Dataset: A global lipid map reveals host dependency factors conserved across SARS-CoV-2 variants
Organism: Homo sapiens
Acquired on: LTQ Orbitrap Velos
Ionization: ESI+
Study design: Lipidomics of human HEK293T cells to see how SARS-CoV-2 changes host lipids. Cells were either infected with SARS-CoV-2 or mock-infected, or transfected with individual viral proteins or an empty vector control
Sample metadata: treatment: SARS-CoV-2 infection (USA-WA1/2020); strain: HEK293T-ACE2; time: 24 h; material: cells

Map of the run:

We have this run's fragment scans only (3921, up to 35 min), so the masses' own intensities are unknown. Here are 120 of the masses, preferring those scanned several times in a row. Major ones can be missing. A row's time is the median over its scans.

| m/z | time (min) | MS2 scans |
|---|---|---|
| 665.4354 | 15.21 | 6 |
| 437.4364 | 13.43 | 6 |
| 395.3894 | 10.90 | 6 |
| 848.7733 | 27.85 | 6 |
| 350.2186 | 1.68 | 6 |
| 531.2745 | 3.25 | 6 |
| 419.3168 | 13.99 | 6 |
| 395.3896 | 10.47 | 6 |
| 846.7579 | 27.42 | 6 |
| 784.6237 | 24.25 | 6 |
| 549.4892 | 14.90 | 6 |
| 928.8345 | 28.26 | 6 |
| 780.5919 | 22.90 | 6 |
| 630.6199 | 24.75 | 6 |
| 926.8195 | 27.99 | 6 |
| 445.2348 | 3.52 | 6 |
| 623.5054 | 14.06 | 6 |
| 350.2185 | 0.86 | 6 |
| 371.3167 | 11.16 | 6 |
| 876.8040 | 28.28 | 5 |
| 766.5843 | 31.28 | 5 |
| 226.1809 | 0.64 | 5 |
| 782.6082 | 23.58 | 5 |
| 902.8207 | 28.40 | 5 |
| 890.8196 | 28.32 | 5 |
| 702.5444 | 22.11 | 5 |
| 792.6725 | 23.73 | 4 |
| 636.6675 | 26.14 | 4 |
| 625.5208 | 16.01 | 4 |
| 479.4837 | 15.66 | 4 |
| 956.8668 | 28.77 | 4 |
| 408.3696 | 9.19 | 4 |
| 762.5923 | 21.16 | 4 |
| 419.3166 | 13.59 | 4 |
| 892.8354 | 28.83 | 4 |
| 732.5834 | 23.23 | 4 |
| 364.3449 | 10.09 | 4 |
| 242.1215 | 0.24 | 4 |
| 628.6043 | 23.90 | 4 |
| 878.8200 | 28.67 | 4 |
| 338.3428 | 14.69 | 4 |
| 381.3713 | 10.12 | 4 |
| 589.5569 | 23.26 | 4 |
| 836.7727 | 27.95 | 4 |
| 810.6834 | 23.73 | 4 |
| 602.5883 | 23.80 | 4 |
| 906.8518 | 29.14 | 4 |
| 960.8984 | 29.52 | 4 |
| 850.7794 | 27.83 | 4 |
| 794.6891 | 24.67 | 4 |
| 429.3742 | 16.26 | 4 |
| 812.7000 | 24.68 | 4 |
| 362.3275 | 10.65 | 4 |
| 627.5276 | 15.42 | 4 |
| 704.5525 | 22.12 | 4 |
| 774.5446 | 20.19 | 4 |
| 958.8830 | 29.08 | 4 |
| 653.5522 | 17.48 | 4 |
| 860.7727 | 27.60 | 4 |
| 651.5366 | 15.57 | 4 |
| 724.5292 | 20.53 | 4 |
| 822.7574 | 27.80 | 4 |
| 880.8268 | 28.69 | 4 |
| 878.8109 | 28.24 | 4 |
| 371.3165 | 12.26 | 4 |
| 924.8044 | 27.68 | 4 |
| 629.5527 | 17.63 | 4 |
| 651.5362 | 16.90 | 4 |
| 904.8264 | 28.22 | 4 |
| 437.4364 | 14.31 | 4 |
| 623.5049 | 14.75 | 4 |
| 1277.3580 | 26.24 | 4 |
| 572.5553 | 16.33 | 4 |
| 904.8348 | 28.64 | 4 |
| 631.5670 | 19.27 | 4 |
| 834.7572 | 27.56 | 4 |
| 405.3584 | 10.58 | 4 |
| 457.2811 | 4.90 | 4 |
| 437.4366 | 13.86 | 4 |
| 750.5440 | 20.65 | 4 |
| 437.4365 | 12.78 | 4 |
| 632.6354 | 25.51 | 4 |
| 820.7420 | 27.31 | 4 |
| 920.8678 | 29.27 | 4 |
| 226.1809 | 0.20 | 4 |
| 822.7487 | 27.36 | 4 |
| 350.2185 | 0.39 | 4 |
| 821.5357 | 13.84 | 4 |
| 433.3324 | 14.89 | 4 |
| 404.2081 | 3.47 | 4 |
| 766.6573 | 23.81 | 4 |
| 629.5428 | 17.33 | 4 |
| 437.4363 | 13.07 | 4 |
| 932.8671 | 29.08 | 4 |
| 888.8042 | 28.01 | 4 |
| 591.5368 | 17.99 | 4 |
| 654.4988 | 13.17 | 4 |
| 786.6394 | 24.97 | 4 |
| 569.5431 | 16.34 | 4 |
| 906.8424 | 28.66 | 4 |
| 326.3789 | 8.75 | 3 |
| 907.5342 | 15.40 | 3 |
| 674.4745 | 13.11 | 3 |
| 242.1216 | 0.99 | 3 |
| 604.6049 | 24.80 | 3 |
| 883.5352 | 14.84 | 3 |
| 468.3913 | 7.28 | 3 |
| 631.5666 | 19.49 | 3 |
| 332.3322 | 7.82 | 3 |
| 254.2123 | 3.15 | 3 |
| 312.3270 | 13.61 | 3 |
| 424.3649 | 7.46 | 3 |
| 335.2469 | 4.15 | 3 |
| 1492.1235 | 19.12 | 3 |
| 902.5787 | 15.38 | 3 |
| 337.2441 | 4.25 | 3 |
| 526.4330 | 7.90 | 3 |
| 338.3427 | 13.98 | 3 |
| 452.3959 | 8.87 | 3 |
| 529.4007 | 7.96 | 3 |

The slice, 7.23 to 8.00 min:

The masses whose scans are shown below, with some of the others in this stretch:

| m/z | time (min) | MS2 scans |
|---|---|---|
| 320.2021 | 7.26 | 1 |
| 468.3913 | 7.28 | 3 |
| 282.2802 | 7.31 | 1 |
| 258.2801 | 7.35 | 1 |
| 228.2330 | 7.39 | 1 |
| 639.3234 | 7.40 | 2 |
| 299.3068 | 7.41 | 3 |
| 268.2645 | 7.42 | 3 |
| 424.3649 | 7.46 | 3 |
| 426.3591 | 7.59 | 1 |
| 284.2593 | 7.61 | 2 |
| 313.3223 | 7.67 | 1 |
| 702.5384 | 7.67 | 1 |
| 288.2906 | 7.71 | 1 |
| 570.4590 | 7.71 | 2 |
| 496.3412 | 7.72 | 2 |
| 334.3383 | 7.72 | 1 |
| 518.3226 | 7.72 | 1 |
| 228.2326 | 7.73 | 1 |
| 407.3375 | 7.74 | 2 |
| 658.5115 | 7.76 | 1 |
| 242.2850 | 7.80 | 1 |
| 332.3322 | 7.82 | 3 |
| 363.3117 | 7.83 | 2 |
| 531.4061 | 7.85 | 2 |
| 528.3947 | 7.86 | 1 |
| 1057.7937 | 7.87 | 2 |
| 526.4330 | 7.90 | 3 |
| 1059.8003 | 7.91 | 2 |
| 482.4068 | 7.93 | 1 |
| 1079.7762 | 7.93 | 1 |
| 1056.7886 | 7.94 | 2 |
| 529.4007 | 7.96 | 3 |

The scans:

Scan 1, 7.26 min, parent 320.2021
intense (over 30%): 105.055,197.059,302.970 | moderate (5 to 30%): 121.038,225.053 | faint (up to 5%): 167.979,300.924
Ion formula probably C22H26NO+. This scan alone may not settle the call. Much of the strong signal is not assigned to this ion.

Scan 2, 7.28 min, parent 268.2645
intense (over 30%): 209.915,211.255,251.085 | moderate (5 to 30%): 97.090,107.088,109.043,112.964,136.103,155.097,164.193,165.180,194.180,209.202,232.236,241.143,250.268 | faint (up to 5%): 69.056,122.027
Ion formula probably C17H34NO+. This scan alone may not settle the call. Much of the strong signal is not assigned to this ion.

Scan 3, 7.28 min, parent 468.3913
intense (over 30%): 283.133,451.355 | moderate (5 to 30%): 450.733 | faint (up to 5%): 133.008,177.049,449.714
The ion is C24H54NO7+. This scan alone may not settle the call. Much of the strong signal is not assigned to this ion.

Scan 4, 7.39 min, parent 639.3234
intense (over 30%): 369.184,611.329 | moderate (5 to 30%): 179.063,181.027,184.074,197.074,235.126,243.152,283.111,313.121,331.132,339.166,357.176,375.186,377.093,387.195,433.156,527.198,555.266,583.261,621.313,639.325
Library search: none. Candidate ion formulas, none certain: C33H53O8P2+, score 0.47. Precursor loses CO to 611.329, C4H8 to 583.261.

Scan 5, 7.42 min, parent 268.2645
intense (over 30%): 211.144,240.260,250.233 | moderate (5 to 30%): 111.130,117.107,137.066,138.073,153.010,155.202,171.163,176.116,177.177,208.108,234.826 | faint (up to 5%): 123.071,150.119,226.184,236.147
Ion formula probably C17H34NO+. This scan alone may not settle the call. Much of the strong signal is not assigned to this ion.

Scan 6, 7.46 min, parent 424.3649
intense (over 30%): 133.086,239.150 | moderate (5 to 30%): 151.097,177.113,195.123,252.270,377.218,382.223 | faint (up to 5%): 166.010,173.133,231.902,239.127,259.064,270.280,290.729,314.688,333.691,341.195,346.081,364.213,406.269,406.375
Likely Laureth-5, CCCCCCCCCCCCOCCOCCOCCOCCOCCO or a close isomer (C22H46O6, [M+NH4]+). Class: Organooxygen compounds.
Ranked candidates for C22H46O6 [M+NH4]+: Laureth-5, CCCCCCCCCCCCOCCOCCOCCOCCOCCO 0.42 | CCCCCCCCCCC(C)OCCOCCOCCOCCOCCO 0.17 | CCCCCCCCCC(CC)OCCOCCOCCOCCOCCO 0.04 | CCCCCCCC(CCCC)OCCOCCOCCOCCOCCO 0.03 | something else 0.34
Peak assignments: 151.097 = C6H15O4+ | 195.123 = C8H19O5+ | 239.150 = C10H23O6+

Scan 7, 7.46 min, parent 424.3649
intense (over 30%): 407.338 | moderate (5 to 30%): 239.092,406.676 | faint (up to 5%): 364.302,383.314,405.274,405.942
Likely Laureth-5, CCCCCCCCCCCCOCCOCCOCCOCCOCCO or a close isomer (C22H46O6, [M+NH4]+). Class: Organooxygen compounds. This scan alone may not settle the call.
Ranked candidates for C22H46O6 [M+NH4]+: Laureth-5, CCCCCCCCCCCCOCCOCCOCCOCCOCCO 0.40 | CCCCCCCCCCC(C)OCCOCCOCCOCCOCCO 0.15 | CCCCCCCCCC(CC)OCCOCCOCCOCCOCCO 0.04 | CCCCCCCC(CCCC)OCCOCCOCCOCCOCCO 0.03 | something else 0.38
Peak assignments: 407.338 = C22H47O6+

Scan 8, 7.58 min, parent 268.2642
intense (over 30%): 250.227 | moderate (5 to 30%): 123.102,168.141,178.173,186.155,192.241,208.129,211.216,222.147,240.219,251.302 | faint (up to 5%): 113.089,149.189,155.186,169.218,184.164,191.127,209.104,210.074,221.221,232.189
Ion formula probably C17H34NO+. This scan alone may not settle the call.

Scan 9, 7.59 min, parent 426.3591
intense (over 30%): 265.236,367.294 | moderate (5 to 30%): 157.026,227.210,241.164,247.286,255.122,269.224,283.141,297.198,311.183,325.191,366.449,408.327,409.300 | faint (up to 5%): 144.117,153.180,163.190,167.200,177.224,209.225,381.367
Ion formula probably C25H48NO4+. This scan alone may not settle the call. Much of the strong signal is not assigned to this ion.

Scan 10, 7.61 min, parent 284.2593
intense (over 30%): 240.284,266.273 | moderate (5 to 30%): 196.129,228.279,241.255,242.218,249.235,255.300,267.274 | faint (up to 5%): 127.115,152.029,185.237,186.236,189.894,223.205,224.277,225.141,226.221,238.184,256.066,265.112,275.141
Ion formula probably C17H34NO2+. Much of the strong signal is not assigned to this ion.

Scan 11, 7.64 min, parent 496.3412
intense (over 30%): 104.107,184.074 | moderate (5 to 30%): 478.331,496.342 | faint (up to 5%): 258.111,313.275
Lipid: LPC 16:0 (C24H50NO7P, [M+H]+).
Peak assignments: 104.107 = C5H14NO+ | 184.074 = C5H15NO4P+ | 478.331 = C24H49NO6P+ | 496.342 = C24H51NO7P+ precursor

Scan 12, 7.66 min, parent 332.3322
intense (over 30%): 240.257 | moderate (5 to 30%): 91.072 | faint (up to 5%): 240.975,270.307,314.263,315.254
Ion formula probably C23H42N+. Much of the strong signal is not assigned to this ion.

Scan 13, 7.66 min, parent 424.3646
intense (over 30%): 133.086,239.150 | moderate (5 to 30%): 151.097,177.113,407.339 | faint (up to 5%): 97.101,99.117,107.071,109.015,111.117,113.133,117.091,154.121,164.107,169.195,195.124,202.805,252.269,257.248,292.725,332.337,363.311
Likely Laureth-5, CCCCCCCCCCCCOCCOCCOCCOCCOCCO or a close isomer (C22H46O6, [M+NH4]+). Class: Organooxygen compounds.
Peak assignments: 97.101 = C7H13+ | 99.117 = C7H15+ | 111.117 = C8H15+ | 117.091 = C6H13O2+ | 151.097 = C6H15O4+ | 195.124 = C8H19O5+ | 239.150 = C10H23O6+ | 407.339 = C22H47O6+

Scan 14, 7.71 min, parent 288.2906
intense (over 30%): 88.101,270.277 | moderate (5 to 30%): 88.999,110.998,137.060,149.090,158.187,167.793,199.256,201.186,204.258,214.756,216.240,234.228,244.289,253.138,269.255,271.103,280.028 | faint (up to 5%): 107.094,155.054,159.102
Ion formula probably C17H38NO2+.

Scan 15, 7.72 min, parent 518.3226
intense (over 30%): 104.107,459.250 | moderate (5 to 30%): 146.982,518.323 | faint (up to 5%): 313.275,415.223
Appears at about the same time as scan 11, and together they fit one molecule, C24H50NO7P, as [M+H]+ there and [M+Na]+ here. Likely the lipid LPC 16:0 (C24H50NO7P, [M+Na]+).
Peak assignments: 104.107 = C5H14NO+ | 146.982 = C2H5NaO4P+ | 313.275 = C19H37O3+ | 459.250 = C21H41NaO7P+ | 518.323 = C24H50NNaO7P+ precursor

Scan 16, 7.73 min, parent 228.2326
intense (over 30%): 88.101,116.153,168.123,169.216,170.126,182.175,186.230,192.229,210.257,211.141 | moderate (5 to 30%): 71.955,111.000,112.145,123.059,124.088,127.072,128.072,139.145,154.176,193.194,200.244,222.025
Ion formula probably C14H30NO+. This scan alone may not settle the call. Much of the strong signal is not assigned to this ion.

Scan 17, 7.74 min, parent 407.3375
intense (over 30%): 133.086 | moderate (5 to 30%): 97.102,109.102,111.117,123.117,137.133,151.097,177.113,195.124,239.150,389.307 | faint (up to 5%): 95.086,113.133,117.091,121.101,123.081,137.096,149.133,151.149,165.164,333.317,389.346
Likely formula C22H46O6 ([M+H]+, ion C22H47O6+). Class: Organooxygen compounds.
Peak assignments: 97.102 = C7H13+ | 109.102 = C8H13+ | 111.117 = C8H15+ | 123.117 = C9H15+ | 137.133 = C10H17+ | 151.097 = C6H15O4+ | 195.124 = C8H19O5+ | 239.150 = C10H23O6+

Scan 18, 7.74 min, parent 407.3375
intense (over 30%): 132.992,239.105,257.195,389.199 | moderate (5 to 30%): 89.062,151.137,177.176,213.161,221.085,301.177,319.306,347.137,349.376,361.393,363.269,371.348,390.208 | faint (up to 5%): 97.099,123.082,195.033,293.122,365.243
The ion is C22H47O6+. This scan alone may not settle the call. Much of the strong signal is not assigned to this ion.

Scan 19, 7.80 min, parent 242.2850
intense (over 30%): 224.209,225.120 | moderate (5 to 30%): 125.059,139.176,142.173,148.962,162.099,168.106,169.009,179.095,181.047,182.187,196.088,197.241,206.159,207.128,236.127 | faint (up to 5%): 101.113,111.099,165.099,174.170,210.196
Ion formula probably C16H36N+. Much of the strong signal is not assigned to this ion.

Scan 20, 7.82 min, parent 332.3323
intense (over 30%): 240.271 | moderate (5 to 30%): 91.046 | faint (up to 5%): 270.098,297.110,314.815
The ion is C23H42N+. Much of the strong signal is not assigned to this ion.

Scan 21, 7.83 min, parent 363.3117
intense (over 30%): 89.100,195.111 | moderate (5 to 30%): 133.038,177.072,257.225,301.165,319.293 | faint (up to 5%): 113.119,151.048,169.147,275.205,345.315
The ion is C20H43O5+. This scan alone may not settle the call. Much of the strong signal is not assigned to this ion.

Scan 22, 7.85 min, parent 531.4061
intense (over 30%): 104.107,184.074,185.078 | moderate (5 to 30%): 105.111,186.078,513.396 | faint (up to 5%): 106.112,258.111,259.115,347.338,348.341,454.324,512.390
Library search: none. No confident formula. Precursor loses H2O to 513.396. Small ions: 104.107 C5H14NO+. Possible markers: 104.107 (choline).

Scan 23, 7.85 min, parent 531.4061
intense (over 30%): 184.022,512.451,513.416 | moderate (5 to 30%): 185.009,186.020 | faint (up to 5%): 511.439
Ion formula probably C33H55O5+. This scan alone may not settle the call. Much of the strong signal is not assigned to this ion.

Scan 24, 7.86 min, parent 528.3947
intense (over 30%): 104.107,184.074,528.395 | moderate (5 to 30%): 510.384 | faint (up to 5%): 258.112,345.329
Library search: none. No confident formula. Precursor loses H2O to 510.384. Small ions: 104.107 C5H14NO+. Possible markers: 104.107 (choline).

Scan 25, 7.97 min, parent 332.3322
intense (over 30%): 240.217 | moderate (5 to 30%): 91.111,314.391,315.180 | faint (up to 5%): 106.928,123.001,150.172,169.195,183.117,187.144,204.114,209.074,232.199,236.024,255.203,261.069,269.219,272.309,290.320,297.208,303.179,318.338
The ion is C23H42N+. This scan alone may not settle the call. Much of the strong signal is not assigned to this ion.

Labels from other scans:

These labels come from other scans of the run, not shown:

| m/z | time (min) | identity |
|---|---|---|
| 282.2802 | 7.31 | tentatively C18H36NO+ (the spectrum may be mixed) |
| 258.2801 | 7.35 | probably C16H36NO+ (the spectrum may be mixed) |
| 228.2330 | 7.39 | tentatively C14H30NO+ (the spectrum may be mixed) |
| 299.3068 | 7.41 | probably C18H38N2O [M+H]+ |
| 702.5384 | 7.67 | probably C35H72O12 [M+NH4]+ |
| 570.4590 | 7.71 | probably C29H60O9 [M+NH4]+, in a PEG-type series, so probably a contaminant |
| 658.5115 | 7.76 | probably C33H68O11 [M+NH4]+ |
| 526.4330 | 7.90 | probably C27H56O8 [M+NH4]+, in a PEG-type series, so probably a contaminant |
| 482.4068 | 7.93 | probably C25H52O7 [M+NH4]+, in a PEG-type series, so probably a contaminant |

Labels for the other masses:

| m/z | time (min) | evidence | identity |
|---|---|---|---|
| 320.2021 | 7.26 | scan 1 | tentatively C22H26NO+ (the spectrum may be mixed) |
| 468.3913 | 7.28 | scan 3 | probably C24H54NO7+ (the spectrum may be mixed) |
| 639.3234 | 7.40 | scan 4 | not assigned |
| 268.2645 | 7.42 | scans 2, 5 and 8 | tentatively C17H34NO+ (the spectrum may be mixed) |
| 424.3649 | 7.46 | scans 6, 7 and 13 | likely Laureth-5 or an isomer, C22H46O6 [M+NH4]+, usually a lab contaminant |
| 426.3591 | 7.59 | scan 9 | tentatively C25H48NO4+ (the spectrum may be mixed) |
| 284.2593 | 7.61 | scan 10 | tentatively C17H34NO2+ (the spectrum may be mixed) |
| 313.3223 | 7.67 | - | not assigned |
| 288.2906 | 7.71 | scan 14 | tentatively C17H38NO2+ |
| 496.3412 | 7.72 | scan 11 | LPC 16:0, C24H50NO7P [M+H]+ |
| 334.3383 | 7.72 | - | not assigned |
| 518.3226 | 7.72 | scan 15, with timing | probably [M+Na]+ of the molecule that gives 496.3412 (LPC 16:0) |
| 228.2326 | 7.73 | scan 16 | tentatively C14H30NO+ (the spectrum may be mixed) |
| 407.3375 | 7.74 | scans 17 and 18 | probably C22H46O6 [M+H]+ |
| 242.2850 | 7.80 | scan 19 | tentatively C16H36N+ (the spectrum may be mixed) |
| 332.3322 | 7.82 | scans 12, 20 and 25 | tentatively C23H42N+ (the spectrum may be mixed) |
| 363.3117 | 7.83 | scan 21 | probably C20H43O5+ (the spectrum may be mixed) |
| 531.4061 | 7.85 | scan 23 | tentatively C33H55O5+ (the spectrum may be mixed) |
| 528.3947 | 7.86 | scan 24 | not assigned |
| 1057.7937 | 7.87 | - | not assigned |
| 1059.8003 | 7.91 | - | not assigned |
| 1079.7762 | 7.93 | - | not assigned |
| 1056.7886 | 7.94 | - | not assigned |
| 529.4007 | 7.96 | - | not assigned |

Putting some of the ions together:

- At 7.72 min, 2 masses probably come from one molecule, LPC 16:0 (C24H50NO7P): 496.3412 [M+H]+ and 518.3226 [M+Na]+.